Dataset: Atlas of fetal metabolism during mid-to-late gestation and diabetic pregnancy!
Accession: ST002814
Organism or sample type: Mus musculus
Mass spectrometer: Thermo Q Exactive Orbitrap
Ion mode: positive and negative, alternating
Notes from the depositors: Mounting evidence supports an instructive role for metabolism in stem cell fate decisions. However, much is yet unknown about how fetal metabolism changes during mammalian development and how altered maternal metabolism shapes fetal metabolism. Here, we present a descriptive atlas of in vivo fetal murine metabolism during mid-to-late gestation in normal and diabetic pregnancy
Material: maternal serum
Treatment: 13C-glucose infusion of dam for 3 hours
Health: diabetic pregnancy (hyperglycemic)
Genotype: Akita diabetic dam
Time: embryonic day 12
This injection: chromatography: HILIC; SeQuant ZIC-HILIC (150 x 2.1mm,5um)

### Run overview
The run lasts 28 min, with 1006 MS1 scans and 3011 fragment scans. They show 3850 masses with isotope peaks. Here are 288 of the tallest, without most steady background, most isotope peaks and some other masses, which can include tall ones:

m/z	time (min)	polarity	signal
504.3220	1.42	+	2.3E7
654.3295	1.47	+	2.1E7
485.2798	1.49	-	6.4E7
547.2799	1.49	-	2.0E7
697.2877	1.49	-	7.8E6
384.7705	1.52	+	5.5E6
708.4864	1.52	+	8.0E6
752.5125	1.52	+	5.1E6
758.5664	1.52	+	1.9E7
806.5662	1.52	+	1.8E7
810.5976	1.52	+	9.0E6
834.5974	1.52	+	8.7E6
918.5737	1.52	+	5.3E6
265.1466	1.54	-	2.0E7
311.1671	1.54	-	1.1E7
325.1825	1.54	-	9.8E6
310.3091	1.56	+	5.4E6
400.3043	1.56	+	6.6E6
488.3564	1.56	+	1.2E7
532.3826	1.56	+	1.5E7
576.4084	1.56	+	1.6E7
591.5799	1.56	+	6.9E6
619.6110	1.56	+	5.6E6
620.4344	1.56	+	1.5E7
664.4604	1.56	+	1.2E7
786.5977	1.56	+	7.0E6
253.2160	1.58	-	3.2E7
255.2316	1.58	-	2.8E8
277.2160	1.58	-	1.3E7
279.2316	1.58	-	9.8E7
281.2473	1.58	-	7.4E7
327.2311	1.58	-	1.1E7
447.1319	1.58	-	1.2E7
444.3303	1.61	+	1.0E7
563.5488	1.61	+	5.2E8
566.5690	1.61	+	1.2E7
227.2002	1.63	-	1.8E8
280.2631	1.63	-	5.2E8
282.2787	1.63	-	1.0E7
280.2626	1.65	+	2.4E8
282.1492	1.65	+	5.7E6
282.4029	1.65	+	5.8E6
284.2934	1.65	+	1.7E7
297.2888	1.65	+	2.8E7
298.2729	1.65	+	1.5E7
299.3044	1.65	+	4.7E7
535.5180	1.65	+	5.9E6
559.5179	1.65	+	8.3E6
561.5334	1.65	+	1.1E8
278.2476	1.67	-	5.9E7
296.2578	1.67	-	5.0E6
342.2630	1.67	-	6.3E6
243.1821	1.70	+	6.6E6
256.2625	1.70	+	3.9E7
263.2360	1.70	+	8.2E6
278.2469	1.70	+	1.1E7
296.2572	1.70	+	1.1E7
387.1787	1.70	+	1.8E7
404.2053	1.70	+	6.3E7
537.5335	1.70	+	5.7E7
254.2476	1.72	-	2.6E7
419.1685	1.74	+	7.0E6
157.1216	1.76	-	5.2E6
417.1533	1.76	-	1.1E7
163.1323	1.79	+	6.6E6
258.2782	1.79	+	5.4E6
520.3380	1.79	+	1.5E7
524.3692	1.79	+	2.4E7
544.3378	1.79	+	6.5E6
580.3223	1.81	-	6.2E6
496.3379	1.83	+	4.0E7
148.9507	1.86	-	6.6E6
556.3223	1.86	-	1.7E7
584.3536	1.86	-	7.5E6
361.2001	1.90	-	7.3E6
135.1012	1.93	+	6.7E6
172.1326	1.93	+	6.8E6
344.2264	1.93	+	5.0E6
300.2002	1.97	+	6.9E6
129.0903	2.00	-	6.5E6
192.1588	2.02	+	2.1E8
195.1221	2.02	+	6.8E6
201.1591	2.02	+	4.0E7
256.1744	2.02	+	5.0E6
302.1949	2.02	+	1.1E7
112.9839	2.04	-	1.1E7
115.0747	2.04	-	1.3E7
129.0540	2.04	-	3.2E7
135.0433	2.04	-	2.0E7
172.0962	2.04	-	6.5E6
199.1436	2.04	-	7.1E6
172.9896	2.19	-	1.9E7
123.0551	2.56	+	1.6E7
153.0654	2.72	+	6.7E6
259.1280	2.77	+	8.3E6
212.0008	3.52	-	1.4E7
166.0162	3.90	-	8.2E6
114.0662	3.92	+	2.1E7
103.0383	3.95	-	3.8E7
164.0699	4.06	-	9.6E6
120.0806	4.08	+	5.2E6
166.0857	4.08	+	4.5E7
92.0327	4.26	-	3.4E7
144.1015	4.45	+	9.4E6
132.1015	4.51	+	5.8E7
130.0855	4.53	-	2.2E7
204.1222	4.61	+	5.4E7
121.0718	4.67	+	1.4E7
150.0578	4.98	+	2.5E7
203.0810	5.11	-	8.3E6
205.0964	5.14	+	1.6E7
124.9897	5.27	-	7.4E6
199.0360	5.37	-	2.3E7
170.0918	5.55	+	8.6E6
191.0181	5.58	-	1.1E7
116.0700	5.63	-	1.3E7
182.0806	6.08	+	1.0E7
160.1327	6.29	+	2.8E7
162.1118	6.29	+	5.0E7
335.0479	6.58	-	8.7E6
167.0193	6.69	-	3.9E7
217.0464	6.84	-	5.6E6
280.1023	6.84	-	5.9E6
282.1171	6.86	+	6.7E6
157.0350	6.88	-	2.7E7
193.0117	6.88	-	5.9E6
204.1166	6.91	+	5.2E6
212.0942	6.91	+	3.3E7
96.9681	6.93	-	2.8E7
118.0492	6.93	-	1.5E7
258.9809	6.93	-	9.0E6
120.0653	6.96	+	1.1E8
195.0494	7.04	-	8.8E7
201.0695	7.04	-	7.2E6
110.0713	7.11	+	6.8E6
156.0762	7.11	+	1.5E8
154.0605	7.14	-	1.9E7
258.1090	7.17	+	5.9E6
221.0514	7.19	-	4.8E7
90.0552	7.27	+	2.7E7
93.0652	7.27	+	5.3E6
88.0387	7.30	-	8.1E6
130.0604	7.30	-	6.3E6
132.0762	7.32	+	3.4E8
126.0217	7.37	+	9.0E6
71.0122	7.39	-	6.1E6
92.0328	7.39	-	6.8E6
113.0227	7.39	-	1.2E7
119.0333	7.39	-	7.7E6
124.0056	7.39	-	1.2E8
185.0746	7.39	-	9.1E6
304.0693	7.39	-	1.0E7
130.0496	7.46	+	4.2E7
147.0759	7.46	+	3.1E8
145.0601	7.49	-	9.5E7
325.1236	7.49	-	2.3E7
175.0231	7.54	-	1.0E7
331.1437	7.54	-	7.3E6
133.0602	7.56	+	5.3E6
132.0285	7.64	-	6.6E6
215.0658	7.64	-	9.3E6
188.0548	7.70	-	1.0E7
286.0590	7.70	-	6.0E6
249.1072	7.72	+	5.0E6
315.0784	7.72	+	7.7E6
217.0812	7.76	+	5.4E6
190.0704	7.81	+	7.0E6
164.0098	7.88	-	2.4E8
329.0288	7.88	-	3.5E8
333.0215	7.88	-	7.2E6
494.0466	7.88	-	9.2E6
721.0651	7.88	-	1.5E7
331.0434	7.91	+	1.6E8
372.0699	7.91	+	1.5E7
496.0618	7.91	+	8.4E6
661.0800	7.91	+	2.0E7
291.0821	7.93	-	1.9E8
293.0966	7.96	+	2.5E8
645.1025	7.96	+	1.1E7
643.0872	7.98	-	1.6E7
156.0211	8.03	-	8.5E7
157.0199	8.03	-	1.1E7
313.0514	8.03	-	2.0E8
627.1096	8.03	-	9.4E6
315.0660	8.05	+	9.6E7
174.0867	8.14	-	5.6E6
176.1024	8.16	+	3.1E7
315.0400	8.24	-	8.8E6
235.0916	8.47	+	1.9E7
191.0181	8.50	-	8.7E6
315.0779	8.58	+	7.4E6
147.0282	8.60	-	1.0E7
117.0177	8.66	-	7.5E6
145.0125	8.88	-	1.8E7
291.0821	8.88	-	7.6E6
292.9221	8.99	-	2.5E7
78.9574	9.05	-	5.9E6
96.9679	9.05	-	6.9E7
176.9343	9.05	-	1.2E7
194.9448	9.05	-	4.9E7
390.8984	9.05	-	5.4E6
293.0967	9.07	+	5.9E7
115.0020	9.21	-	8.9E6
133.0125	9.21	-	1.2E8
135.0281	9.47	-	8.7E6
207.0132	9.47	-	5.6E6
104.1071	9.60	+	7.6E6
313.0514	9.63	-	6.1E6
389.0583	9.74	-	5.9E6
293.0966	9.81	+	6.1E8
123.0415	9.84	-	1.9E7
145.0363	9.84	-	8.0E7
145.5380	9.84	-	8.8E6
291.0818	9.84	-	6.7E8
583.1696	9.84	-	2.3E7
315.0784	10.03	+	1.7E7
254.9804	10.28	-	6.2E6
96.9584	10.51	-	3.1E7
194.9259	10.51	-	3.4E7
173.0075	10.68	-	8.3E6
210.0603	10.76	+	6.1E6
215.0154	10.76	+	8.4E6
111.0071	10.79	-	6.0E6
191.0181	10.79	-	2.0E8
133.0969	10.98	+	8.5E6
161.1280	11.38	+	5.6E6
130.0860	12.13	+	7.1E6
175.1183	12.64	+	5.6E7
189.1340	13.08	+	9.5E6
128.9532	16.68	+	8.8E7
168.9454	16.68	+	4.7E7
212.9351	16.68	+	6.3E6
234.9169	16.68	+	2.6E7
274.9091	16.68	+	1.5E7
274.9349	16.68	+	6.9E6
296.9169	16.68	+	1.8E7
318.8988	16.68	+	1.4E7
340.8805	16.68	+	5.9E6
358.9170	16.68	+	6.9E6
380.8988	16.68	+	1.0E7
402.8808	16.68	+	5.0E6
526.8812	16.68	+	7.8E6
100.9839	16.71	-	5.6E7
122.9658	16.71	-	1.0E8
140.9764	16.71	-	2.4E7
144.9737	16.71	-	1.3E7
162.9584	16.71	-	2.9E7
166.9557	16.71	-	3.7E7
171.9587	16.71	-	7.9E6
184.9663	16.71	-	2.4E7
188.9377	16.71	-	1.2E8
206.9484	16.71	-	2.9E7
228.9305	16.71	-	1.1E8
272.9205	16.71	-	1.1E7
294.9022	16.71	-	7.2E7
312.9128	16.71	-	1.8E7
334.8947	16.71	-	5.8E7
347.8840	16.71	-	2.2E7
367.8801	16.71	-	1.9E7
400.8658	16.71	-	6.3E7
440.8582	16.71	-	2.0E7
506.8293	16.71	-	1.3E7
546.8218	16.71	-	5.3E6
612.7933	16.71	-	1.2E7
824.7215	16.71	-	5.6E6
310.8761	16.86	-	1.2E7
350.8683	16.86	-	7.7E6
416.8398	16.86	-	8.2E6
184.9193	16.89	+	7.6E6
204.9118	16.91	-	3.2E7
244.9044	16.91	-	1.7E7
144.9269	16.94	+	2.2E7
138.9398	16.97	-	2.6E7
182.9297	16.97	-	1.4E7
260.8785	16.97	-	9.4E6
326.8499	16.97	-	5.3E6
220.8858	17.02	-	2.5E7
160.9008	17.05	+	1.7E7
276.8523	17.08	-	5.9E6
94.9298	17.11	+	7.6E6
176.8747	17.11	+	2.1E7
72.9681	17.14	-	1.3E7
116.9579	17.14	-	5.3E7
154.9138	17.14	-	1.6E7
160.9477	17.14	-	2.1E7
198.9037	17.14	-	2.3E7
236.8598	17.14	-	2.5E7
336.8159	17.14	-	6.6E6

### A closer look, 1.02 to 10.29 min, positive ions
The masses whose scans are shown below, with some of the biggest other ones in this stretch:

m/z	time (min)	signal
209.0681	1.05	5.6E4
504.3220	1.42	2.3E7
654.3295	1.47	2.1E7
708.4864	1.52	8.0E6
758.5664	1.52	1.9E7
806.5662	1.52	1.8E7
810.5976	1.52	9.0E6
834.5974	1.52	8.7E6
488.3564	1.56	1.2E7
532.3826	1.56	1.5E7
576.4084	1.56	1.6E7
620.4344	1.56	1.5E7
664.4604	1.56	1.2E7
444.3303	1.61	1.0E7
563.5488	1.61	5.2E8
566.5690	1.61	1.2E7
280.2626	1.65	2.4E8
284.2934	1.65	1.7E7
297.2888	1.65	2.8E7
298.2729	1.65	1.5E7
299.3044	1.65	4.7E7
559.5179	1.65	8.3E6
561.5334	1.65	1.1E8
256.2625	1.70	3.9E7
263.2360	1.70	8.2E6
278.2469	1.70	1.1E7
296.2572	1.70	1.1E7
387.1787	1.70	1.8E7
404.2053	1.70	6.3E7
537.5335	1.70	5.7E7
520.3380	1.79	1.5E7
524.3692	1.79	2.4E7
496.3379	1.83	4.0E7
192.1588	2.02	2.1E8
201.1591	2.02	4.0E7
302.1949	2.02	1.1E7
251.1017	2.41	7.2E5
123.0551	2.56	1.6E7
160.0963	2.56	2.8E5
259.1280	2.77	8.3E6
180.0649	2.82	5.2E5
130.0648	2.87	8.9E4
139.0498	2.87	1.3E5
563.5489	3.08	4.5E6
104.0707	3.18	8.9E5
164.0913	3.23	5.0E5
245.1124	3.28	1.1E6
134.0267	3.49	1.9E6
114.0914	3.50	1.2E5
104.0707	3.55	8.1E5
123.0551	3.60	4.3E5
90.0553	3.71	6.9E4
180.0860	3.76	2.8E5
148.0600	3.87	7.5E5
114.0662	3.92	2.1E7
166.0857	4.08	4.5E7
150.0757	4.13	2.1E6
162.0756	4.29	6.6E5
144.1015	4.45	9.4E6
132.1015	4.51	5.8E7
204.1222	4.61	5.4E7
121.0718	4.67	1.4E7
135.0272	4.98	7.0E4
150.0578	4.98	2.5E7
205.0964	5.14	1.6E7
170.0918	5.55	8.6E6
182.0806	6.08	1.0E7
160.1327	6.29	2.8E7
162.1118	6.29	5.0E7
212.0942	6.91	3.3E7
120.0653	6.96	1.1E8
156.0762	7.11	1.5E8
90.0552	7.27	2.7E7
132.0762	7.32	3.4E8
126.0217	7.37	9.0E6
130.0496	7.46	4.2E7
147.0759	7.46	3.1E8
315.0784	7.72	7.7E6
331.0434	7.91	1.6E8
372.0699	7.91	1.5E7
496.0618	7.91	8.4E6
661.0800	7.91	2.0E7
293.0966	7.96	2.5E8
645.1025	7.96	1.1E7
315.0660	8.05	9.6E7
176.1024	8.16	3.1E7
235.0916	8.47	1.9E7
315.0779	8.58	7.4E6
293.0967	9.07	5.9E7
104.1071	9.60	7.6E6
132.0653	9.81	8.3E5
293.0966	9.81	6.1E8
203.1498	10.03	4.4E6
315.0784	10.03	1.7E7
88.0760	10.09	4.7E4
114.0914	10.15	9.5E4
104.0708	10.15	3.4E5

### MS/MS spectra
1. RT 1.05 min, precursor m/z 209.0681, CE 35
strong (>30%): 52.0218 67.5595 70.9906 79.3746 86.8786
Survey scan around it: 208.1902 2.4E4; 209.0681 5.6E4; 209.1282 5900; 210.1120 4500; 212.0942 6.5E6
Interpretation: Ion formula C8H14KN2O2+; adduct and structure open. Another ion of the same compound would help confirm this. Some main peaks are unassigned, so the spectrum may be mixed.

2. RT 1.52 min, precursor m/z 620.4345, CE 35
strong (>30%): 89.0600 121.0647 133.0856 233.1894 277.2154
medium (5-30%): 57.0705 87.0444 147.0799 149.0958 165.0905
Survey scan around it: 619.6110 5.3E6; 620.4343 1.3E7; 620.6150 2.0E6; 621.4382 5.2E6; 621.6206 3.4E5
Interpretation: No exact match. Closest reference: Nonoxynol-9, CCCCCCCCCc1ccc(OCCOCCOCCOCCOCCOCCOCCOCCOCCO)cc1 ([M+NH4]+ 634.4525), shifted by -14.0157 (-CH2). That gives C32H58O10 ([M+NH4]+). Reads as one CH2 fewer (demethylated form or lower homolog). The scaffold is a hypothesis.
Peak formulas, by exact mass: 277.2154 = C18H29O2+; 233.1894 = C16H25O+; 165.0905 = C10H13O2+; 149.0958 = C10H13O+; 147.0799 = C10H11O+; 133.0856 = C6H13O3+; 121.0647 = C8H9O+; 89.0600 = C4H9O2+; 87.0444 = C4H7O2+; 57.0705 = C4H9+

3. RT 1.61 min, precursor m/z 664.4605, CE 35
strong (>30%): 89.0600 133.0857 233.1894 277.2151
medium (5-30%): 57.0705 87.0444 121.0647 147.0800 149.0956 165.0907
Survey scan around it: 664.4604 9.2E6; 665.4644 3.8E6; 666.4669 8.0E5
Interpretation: Ion C34H66NO11+, likely [M+NH4]+ of C34H62O11; structure open. Estimated probability 0.98.
Peak formulas, by exact mass: 277.2151 = C18H29O2+; 233.1894 = C16H25O+; 165.0907 = C10H13O2+; 149.0956 = C10H13O+; 147.0800 = C10H11O+; 133.0857 = C6H13O3+; 121.0647 = C8H9O+; 89.0600 = C4H9O2+; 87.0444 = C4H7O2+; 57.0705 = C4H9+
Ranked candidates for C34H62O11 [M+NH4]+: Oxtoxynol-10, CC(C)(C)CC(C)(C)c1ccc(OCCOCCOCCOCCOCCOCCOCCOCCOCCOCCO)cc1, p=48%; CCCCCCCCc1ccc(OCCOCCOCCOCCOCCOCCOCCOCCOCCOCCO)cc1, p=10%; none of these, p=42%

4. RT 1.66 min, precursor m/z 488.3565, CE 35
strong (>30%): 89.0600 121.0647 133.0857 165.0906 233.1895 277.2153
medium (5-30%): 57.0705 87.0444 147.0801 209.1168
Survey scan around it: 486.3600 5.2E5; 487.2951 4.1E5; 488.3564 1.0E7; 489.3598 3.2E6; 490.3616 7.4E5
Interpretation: [M+NH4]+ of C26H46O7; a weak lead is CC(C)(C)CC(C)(C)c1ccc(OCCOCCOCCOCCOCCOCCO)cc1 or something close to it. Estimated probability 0.53. Class: Benzene and substituted derivatives.
Peak formulas, by exact mass: 233.1895 = C16H25O+; 209.1168 = C12H17O3+; 165.0906 = C10H13O2+; 147.0801 = C10H11O+; 121.0647 = C8H9O+; 87.0444 = C4H7O2+; 57.0705 = C4H9+
Ranked candidates for C26H46O7 [M+NH4]+: CC(C)(C)CC(C)(C)c1ccc(OCCOCCOCCOCCOCCOCCO)cc1, p=45%; none of these, p=55%

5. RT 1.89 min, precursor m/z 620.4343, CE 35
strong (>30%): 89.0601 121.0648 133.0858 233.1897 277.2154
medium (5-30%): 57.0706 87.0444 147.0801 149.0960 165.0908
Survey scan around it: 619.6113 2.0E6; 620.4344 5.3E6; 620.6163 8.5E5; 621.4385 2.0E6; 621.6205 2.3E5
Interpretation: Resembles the [M+NH4]+ spectrum of Nonoxynol-9 (CCCCCCCCCc1ccc(OCCOCCOCCOCCOCCOCCOCCOCCOCCO)cc1, m/z 634.4525); the precursor differs by -CH2. That gives C32H58O10 ([M+NH4]+). The link is tentative.
Peak formulas, by exact mass: 277.2154 = C18H29O2+; 233.1897 = C16H25O+; 165.0908 = C10H13O2+; 149.0960 = C10H13O+; 147.0801 = C10H11O+; 133.0858 = C6H13O3+; 121.0648 = C8H9O+; 89.0601 = C4H9O2+; 87.0444 = C4H7O2+; 57.0706 = C4H9+

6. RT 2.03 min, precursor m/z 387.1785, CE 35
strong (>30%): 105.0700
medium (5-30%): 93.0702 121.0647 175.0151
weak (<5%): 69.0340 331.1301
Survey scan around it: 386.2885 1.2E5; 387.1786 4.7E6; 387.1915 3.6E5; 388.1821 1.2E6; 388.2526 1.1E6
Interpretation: Ion C22H27O6+, likely [M+H]+ of C22H26O6; structure open. Estimated probability 0.90.
Peak formulas, by exact mass: 121.0647 = C8H9O+; 105.0700 = C8H9+; 93.0702 = C7H9+; 69.0340 = C4H5O+
Ranked candidates for C22H26O6 [M+H]+: Cc1ccc(C2OC3COC(c4ccc(C)cc4)OC3C(C(O)CO)O2)cc1, p=51%; Cc1ccc(C2OCC(C3OC(c4ccc(C)cc4)OC3C(O)CO)O2)cc1, p=5%; Cc1ccc(C2OCC(C(O)C(O)C3COC(c4ccc(C)cc4)O3)O2)cc1, p=4%; none of these, p=40%

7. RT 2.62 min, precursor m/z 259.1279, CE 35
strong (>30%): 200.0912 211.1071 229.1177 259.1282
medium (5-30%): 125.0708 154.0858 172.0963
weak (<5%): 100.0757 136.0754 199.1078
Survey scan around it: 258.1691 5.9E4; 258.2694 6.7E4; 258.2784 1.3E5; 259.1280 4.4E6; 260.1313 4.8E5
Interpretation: Tentative composition C11H19N2O5+. Estimated probability 0.83.
Peak formulas, by exact mass: 259.1282 = C11H19N2O5+ (precursor); 229.1177 = C10H17N2O4+; 211.1071 = C10H15N2O3+; 200.0912 = C9H14NO4+; 172.0963 = C8H14NO3+; 154.0858 = C8H12NO2+; 125.0708 = C6H9N2O+

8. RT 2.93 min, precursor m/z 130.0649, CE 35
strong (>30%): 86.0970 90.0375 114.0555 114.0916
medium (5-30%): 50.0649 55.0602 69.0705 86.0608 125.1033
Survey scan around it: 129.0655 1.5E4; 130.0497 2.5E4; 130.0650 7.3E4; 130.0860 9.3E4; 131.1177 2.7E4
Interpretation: Small ions: 69.0705 C5H9+. The spectrum may be mixed.

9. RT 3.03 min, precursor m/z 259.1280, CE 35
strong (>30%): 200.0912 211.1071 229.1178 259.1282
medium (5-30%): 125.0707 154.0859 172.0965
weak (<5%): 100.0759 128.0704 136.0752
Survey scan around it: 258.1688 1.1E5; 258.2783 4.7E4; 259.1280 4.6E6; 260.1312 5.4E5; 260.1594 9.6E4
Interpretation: Tentative composition C11H19N2O5+. Estimated probability 0.83.
Peak formulas, by exact mass: 259.1282 = C11H19N2O5+ (precursor); 229.1178 = C10H17N2O4+; 211.1071 = C10H15N2O3+; 200.0912 = C9H14NO4+; 172.0965 = C8H14NO3+; 154.0859 = C8H12NO2+; 125.0707 = C6H9N2O+

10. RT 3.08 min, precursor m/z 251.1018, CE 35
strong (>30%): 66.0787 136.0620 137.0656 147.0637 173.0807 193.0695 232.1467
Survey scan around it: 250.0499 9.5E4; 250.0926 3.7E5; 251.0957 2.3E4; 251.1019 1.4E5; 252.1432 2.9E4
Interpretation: Tentative composition C12H15N2O4+. A better scan would help confirm this.

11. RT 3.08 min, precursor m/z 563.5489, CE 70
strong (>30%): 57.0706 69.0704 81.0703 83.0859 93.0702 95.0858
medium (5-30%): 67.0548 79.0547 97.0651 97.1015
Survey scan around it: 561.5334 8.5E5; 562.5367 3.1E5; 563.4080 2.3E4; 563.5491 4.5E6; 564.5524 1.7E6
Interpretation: Tentative composition C36H71N2O2+. Estimated probability 0.85.
Peak formulas, by exact mass: 97.1015 = C7H13+; 97.0651 = C6H9O+; 95.0858 = C7H11+; 93.0702 = C7H9+; 83.0859 = C6H11+; 81.0703 = C6H9+; 79.0547 = C6H7+; 69.0704 = C5H9+; 67.0548 = C5H7+; 57.0706 = C4H9+

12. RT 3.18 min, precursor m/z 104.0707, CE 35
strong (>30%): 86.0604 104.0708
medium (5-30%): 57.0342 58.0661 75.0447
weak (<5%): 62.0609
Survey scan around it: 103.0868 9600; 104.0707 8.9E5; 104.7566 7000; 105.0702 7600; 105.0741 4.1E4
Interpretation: [M+H]+ of C4H9NO2; a weak lead is 3-aminoisobutanoic acid, CC(CN)C(=O)O or something close to it. Estimated probability 0.70.
Peak formulas, by exact mass: 104.0708 = C4H10NO2+ (precursor); 86.0604 = C4H8NO+; 75.0447 = C3H7O2+; 58.0661 = C3H8N+; 57.0342 = C3H5O+
Ranked candidates for C4H9NO2 [M+H]+: 3-aminoisobutanoic acid, CC(CN)C(=O)O, p=40%; none of these, p=60%

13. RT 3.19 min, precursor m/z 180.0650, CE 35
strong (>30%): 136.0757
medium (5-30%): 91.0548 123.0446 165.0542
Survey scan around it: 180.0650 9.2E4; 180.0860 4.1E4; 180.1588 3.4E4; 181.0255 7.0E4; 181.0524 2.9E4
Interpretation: Tentative composition C9H10NO3+. Estimated probability 0.62.
Peak formulas, by exact mass: 136.0757 = C8H10NO+; 123.0446 = C7H7O2+; 91.0548 = C7H7+

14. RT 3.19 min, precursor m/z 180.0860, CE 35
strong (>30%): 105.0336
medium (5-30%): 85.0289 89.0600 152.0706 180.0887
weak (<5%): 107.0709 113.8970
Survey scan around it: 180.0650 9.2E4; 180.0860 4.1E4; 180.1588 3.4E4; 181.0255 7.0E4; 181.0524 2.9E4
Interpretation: Tentative composition C6H14NO5+. A better scan would help confirm this. Some main peaks are unassigned, so the spectrum may be mixed. The spectrum may be mixed.

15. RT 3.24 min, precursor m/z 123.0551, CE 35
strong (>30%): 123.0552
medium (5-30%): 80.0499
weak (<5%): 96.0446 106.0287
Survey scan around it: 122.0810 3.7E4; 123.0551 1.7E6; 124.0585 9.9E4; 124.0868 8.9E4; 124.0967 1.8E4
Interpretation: Likely Nicotinamide, NC(=O)c1cccnc1 (C6H6N2O, [M+H]+). Estimated probability 0.84. Class: Pyridines and derivatives. A better scan would help confirm this.
Peak formulas, by exact mass: 123.0552 = C6H7N2O+ (precursor); 106.0287 = C6H4NO+; 96.0446 = C5H6NO+; 80.0499 = C5H6N+
Ranked candidates for C6H6N2O [M+H]+: Nicotinamide, NC(=O)c1cccnc1, p=84%; none of these, p=16%

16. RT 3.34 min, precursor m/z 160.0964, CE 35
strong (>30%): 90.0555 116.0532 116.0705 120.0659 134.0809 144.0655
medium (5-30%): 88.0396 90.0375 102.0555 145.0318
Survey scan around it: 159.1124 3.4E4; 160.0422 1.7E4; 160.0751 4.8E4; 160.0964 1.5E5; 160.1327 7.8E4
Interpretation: Tentative composition C7H14NO3+. Estimated probability 0.77. The spectrum may be mixed.
Peak formulas, by exact mass: 144.0655 = C6H10NO3+; 134.0809 = C5H12NO3+; 120.0659 = C4H10NO3+; 116.0705 = C5H10NO2+; 102.0555 = C4H8NO2+; 90.0555 = C3H8NO2+; 88.0396 = C3H6NO2+

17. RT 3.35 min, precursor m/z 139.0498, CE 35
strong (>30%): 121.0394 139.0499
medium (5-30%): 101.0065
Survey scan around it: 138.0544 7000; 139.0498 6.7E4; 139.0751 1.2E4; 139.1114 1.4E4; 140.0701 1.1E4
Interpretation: Ion C6H7N2O2+, likely [M+H]+ of C6H6N2O2; structure open. A better scan would help confirm this. Estimated probability 0.72.
Peak formulas, by exact mass: 139.0499 = C6H7N2O2+ (precursor); 121.0394 = C6H5N2O+
Ranked candidates for C6H6N2O2 [M+H]+: Urocanic acid, O=C(O)C=Cc1cnc[nH]1, p=29%; Nicoxamat, O=C(NO)c1cccnc1, p=8%; 2-aminonicotinic acid, Nc1ncccc1C(=O)O, p=8%; none of these, p=55%

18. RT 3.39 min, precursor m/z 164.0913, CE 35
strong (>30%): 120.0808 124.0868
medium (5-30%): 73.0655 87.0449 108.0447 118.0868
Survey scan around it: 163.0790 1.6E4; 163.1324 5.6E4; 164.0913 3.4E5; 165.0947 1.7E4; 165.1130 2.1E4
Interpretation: Tentative composition C6H14NO4+. Some main peaks are unassigned, so the spectrum may be mixed.

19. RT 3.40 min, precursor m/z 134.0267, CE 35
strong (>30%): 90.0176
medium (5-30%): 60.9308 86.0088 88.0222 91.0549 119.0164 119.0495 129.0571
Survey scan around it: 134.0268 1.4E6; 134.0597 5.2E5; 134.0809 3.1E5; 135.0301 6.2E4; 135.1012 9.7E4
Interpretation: Tentative composition C4H8NO2S+. Some main peaks are unassigned, so the spectrum may be mixed.

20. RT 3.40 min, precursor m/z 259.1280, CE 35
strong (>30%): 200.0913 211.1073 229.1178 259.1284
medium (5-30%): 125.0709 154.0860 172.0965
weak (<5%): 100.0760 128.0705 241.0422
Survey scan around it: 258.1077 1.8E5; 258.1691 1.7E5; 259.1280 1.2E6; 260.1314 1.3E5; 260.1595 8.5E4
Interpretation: Tentative composition C11H19N2O5+. Estimated probability 0.83.
Peak formulas, by exact mass: 259.1284 = C11H19N2O5+ (precursor); 229.1178 = C10H17N2O4+; 211.1073 = C10H15N2O3+; 200.0913 = C9H14NO4+; 172.0965 = C8H14NO3+; 154.0860 = C8H12NO2+; 128.0705 = C6H10NO2+; 125.0709 = C6H9N2O+; 100.0760 = C5H10NO+

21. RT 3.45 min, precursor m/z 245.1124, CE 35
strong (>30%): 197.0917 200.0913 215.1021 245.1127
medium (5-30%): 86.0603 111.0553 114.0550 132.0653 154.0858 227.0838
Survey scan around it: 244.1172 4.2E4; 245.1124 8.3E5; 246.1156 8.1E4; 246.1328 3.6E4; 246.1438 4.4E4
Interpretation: Tentative composition C10H17N2O5+. Estimated probability 0.78.
Peak formulas, by exact mass: 245.1127 = C10H17N2O5+ (precursor); 215.1021 = C9H15N2O4+; 200.0913 = C9H14NO4+; 197.0917 = C9H13N2O3+; 154.0858 = C8H12NO2+; 132.0653 = C5H10NO3+; 114.0550 = C5H8NO2+; 111.0553 = C5H7N2O+; 86.0603 = C4H8NO+

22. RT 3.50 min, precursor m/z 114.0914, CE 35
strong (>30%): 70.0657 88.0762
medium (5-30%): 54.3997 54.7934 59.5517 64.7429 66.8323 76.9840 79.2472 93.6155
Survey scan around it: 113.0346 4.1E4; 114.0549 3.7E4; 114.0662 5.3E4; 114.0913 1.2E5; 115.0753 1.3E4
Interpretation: Ion C6H12NO+, likely [M+H]+ of C6H11NO; structure open. Some main peaks are unassigned, so the spectrum may be mixed.

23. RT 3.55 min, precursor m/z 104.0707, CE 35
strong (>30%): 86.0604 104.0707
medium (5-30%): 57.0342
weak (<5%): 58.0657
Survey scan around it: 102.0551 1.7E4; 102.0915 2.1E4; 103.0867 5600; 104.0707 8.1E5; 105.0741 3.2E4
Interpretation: [M+H]+ of C4H9NO2; a weak lead is 3-aminoisobutanoic acid, CC(CN)C(=O)O or something close to it. Estimated probability 0.70.
Peak formulas, by exact mass: 104.0707 = C4H10NO2+ (precursor); 86.0604 = C4H8NO+; 58.0657 = C3H8N+; 57.0342 = C3H5O+
Ranked candidates for C4H9NO2 [M+H]+: 3-aminoisobutanoic acid, CC(CN)C(=O)O, p=40%; none of these, p=60%

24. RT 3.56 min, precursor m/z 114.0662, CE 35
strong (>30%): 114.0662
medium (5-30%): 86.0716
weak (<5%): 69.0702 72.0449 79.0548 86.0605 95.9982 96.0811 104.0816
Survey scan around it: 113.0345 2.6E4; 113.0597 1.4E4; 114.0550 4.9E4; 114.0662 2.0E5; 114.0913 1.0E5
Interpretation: Likely Creatinine, CN1CC(=O)NC1=N or a close isomer (C4H7N3O, [M+H]+).

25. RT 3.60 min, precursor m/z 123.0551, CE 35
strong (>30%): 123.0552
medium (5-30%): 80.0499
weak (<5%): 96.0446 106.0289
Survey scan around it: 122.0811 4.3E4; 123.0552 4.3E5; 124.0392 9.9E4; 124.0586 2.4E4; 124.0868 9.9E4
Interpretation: Likely Nicotinamide, NC(=O)c1cccnc1 (C6H6N2O, [M+H]+). Estimated probability 0.90. Class: Pyridines and derivatives.
Peak formulas, by exact mass: 123.0552 = C6H7N2O+ (precursor); 106.0289 = C6H4NO+; 96.0446 = C5H6NO+; 80.0499 = C5H6N+
Ranked candidates for C6H6N2O [M+H]+: Nicotinamide, NC(=O)c1cccnc1, p=90%; Isonicotinamide, NC(=O)c1ccncc1, p=3%; none of these, p=7%

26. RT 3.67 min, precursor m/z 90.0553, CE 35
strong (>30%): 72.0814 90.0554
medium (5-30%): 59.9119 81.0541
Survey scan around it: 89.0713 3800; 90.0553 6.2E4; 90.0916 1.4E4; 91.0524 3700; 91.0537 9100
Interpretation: Ion formula C3H8NO2+; adduct and structure open. A better scan would help confirm this.

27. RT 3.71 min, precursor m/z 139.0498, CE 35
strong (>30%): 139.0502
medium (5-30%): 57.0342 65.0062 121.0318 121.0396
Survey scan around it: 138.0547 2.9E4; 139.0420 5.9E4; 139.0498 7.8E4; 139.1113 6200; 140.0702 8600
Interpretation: Ion C6H7N2O2+, likely [M+H]+ of C6H6N2O2; structure open.

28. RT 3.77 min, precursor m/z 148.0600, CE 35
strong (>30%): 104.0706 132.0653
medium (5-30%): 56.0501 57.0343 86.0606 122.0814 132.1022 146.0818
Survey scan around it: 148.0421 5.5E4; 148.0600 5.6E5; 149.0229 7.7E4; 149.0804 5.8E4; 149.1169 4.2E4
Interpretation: Ion C5H10NO4+, likely [M+H]+ of C5H9NO4; structure open.

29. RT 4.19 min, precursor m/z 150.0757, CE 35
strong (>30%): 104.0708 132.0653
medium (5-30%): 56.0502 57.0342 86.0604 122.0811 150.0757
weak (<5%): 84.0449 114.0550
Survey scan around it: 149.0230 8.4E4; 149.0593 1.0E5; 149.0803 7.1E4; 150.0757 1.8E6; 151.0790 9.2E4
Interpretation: Ion C5H12NO4+, likely [M+H]+ of C5H11NO4; structure open. Estimated probability 0.98. Class: Carboxylic acids and derivatives.
Peak formulas, by exact mass: 150.0757 = C5H12NO4+ (precursor); 132.0653 = C5H10NO3+; 122.0811 = C4H12NO3+; 114.0550 = C5H8NO2+; 104.0708 = C4H10NO2+; 86.0604 = C4H8NO+; 57.0342 = C3H5O+; 56.0502 = C3H6N+
Ranked candidates for C5H11NO4 [M+H]+: N-[1,3-dihydroxy-2-(hydroxymethyl)propan-2-yl]formamide, O=CNC(CO)(CO)CO, p=48%; N-(2,3,4-trihydroxybutyl)formamide, O=CNCC(O)C(O)CO, p=10%; none of these, p=42%

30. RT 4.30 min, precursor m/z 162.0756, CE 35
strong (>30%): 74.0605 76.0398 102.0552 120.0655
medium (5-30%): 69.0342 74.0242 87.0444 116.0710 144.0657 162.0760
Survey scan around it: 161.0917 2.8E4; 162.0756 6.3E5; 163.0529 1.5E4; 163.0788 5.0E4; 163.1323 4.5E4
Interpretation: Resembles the [M+H]+ spectrum of 3-hydroxybutyroyl homoserine (CC(O)CC(=O)NC(CCO)C(=O)O, m/z 206.1023); the precursor differs by -C2H4O. Ion C6H12NO4+, neutral C6H11NO4. Treat the relationship as a lead only.
Peak formulas, by exact mass: 162.0760 = C6H12NO4+ (precursor); 144.0657 = C6H10NO3+; 120.0655 = C4H10NO3+; 116.0710 = C5H10NO2+; 102.0552 = C4H8NO2+; 87.0444 = C4H7O2+; 76.0398 = C2H6NO2+; 74.0605 = C3H8NO+; 74.0242 = C2H4NO2+; 69.0342 = C4H5O+

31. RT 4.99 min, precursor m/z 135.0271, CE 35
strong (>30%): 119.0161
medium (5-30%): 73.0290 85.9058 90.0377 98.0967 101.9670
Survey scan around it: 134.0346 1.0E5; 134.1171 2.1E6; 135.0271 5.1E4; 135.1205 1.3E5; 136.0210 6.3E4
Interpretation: Unassigned. The spectrum may be mixed.

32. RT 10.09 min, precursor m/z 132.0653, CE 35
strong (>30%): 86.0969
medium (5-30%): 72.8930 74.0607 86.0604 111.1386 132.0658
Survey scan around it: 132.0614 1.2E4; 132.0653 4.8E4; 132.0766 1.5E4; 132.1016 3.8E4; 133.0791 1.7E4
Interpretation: Ion formula C5H10NO3+; adduct and structure open. A better scan would help confirm this. Some main peaks are unassigned, so the spectrum may be mixed. The spectrum may be mixed.

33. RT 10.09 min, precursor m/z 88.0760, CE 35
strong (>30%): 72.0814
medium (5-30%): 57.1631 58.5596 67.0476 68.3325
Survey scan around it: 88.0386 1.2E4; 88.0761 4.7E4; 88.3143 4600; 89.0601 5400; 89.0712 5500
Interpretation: Ion formula C4H10NO+; adduct and structure open. A better scan would help confirm this.

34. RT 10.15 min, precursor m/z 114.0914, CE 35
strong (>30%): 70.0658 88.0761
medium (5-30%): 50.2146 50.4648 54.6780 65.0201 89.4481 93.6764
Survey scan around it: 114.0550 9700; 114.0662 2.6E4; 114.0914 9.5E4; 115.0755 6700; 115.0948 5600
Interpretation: Ion C6H12NO+, likely [M+H]+ of C6H11NO; structure open. Estimated probability 0.72.
Peak formulas, by exact mass: 88.0761 = C4H10NO+; 70.0658 = C4H8N+
Ranked candidates for C6H11NO [M+H]+: 2,4,5-trimethyl-2,5-dihydro-1,3-oxazole, CC1=NC(C)OC1C, p=26%; none of these, p=74%

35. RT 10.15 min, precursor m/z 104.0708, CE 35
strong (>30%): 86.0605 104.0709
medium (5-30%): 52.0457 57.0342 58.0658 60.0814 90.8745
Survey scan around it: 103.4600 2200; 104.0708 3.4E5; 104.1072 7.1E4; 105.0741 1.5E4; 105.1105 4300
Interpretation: Tentatively 3-aminoisobutanoic acid, CC(CN)C(=O)O (C4H9NO2, [M+H]+). Estimated probability 0.61.
Peak formulas, by exact mass: 104.0709 = C4H10NO2+ (precursor); 86.0605 = C4H8NO+; 60.0814 = C3H10N+; 58.0658 = C3H8N+; 57.0342 = C3H5O+
Ranked candidates for C4H9NO2 [M+H]+: 3-aminoisobutanoic acid, CC(CN)C(=O)O, p=61%; none of these, p=39%

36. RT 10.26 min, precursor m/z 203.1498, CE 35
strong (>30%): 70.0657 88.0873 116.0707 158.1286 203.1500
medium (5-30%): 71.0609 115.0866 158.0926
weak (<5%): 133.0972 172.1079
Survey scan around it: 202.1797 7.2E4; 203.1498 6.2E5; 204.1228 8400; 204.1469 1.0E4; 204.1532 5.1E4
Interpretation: Tentatively Symmetric dimethylarginine, CN=C(NC)NCCCC(N)C(=O)O (C8H18N4O2, [M+H]+). Estimated probability 0.53. Class: Carboxylic acids and derivatives.
Peak formulas, by exact mass: 203.1500 = C8H19N4O2+ (precursor); 172.1079 = C7H14N3O2+; 158.1286 = C7H16N3O+; 158.0926 = C6H12N3O2+; 133.0972 = C5H13N2O2+; 116.0707 = C5H10NO2+; 115.0866 = C5H11N2O+; 88.0873 = C3H10N3+; 71.0609 = C3H7N2+; 70.0657 = C4H8N+
Ranked candidates for C8H18N4O2 [M+H]+: Symmetric dimethylarginine, CN=C(NC)NCCCC(N)C(=O)O, p=53%; N,N-dimethylarginine, [H]N=C(NCCCC(N)C(=O)O)N(C)C, p=12%; none of these, p=35%

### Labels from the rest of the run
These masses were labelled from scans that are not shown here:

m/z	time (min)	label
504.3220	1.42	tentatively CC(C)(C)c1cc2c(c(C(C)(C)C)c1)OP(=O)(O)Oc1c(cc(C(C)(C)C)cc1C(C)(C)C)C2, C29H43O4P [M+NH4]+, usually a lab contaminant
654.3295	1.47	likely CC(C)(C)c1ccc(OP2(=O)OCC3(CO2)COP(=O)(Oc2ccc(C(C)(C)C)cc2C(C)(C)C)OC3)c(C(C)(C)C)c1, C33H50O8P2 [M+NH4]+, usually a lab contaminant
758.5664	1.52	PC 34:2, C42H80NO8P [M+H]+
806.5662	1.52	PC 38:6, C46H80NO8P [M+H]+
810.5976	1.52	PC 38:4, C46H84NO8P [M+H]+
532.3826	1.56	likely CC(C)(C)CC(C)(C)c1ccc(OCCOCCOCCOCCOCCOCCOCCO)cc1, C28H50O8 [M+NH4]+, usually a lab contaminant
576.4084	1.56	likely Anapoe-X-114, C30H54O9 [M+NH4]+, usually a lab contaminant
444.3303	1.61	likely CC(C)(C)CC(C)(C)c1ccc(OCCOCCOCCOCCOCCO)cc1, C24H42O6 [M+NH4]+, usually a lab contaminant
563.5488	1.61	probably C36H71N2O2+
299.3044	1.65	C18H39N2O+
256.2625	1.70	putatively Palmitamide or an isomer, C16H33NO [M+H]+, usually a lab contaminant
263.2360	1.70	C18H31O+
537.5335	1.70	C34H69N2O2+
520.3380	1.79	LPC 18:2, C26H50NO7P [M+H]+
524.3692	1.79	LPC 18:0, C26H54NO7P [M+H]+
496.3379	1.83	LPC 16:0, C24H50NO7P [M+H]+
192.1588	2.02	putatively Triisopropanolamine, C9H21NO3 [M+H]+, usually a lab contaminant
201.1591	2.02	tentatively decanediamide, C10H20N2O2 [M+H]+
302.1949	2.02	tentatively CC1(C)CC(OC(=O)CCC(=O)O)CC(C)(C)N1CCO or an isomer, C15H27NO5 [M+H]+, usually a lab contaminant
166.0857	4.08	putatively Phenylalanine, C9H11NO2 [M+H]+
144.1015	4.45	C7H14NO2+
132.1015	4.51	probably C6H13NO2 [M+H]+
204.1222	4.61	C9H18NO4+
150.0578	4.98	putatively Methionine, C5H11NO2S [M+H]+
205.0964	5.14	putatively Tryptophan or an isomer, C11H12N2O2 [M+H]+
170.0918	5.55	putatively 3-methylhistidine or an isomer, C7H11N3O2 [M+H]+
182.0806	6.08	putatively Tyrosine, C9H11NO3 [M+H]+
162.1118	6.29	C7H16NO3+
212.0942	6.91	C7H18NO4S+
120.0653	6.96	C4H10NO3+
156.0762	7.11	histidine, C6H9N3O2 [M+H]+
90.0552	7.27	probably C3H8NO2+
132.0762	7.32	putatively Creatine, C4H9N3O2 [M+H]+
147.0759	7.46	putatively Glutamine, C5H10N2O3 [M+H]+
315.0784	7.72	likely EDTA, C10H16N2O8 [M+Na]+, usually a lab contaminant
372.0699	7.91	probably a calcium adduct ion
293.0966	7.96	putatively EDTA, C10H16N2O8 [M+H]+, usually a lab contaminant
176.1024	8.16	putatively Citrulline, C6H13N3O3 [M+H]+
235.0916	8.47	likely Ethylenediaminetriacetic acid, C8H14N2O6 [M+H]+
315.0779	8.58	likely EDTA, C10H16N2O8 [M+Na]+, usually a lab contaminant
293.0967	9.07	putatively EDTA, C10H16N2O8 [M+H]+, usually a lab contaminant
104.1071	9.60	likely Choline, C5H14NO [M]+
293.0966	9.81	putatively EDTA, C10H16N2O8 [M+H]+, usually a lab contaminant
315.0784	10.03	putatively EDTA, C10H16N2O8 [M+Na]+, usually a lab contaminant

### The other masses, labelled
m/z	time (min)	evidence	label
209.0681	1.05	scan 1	probably C8H14KN2O2+ (the spectrum may be mixed)
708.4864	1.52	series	probably an ethoxylated polymer, in a series with steps of C2H4O
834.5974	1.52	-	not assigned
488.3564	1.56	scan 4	tentatively CC(C)(C)CC(C)(C)c1ccc(OCCOCCOCCOCCOCCOCCO)cc1 or an isomer, C26H46O7 [M+NH4]+, usually a lab contaminant
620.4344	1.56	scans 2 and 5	probably C32H58O10 [M+NH4]+, in a PEG-type series, so probably a contaminant
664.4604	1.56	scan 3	probably C34H62O11 [M+NH4]+, in a PEG-type series, so probably a contaminant
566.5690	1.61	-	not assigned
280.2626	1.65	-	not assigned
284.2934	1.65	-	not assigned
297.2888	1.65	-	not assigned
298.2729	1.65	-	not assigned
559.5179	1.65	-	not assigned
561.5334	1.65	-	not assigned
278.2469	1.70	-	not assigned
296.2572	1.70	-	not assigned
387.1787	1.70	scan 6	probably C22H26O6 [M+H]+
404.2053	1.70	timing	probably [M+NH4]+ of the molecule that gives 387.1787 (C22H26O6)
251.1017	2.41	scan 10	tentatively C12H15N2O4+
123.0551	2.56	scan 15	likely Nicotinamide, C6H6N2O [M+H]+
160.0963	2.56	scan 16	tentatively C7H14NO3+ (the spectrum may be mixed)
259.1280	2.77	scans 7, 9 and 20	tentatively C11H19N2O5+
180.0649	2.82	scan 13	tentatively C9H10NO3+
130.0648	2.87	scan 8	not assigned
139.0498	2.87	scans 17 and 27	probably C6H6N2O2 [M+H]+
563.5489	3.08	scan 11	tentatively C36H71N2O2+
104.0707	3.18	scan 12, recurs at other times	tentatively 3-aminoisobutanoic acid or an isomer, C4H9NO2 [M+H]+ (perhaps background, or a peak's tail)
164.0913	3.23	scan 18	tentatively C6H14NO4+ (the spectrum may be mixed)
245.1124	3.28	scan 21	tentatively C10H17N2O5+
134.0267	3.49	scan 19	tentatively C4H8NO2S+ (the spectrum may be mixed)
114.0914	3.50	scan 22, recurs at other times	probably C6H11NO [M+H]+ (the spectrum may be mixed) (perhaps background, or a peak's tail)
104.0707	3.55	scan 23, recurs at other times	tentatively 3-aminoisobutanoic acid or an isomer, C4H9NO2 [M+H]+ (perhaps background, or a peak's tail)
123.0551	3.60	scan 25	likely Nicotinamide, C6H6N2O [M+H]+
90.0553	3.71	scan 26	probably C3H8NO2+
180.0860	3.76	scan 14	tentatively C6H14NO5+ (the spectrum may be mixed)
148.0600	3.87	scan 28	probably C5H9NO4 [M+H]+
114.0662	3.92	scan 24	likely Creatinine or an isomer, C4H7N3O [M+H]+
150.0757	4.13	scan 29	probably C5H11NO4 [M+H]+
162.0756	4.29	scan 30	probably C6H11NO4 [M+H]+
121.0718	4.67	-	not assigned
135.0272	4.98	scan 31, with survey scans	probably an isotope peak of 133.0314
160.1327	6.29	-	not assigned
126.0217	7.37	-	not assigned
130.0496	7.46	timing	probably [M+H-NH3]+ of the molecule that gives 147.0759 (putatively Glutamine)
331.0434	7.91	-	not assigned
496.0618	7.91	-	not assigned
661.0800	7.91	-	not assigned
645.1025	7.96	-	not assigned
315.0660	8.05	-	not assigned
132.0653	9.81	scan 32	probably C5H10NO3+ (the spectrum may be mixed)
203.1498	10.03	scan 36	tentatively Symmetric dimethylarginine, C8H18N4O2 [M+H]+
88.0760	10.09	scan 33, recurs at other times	probably C4H10NO+ (perhaps background, or a peak's tail)
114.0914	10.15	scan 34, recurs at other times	probably C6H11NO [M+H]+ (perhaps background, or a peak's tail)
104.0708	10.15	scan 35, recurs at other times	tentatively 3-aminoisobutanoic acid, C4H9NO2 [M+H]+ (perhaps background, or a peak's tail)

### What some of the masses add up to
- At 1.70 min, 2 masses probably come from one molecule, C22H26O6: 387.1787 [M+H]+ and 404.2053 [M+NH4]+.
- At 7.46 min, 2 masses probably come from one molecule, putatively Glutamine (C5H10N2O3): 147.0759 [M+H]+ and 130.0496 [M+H-NH3]+.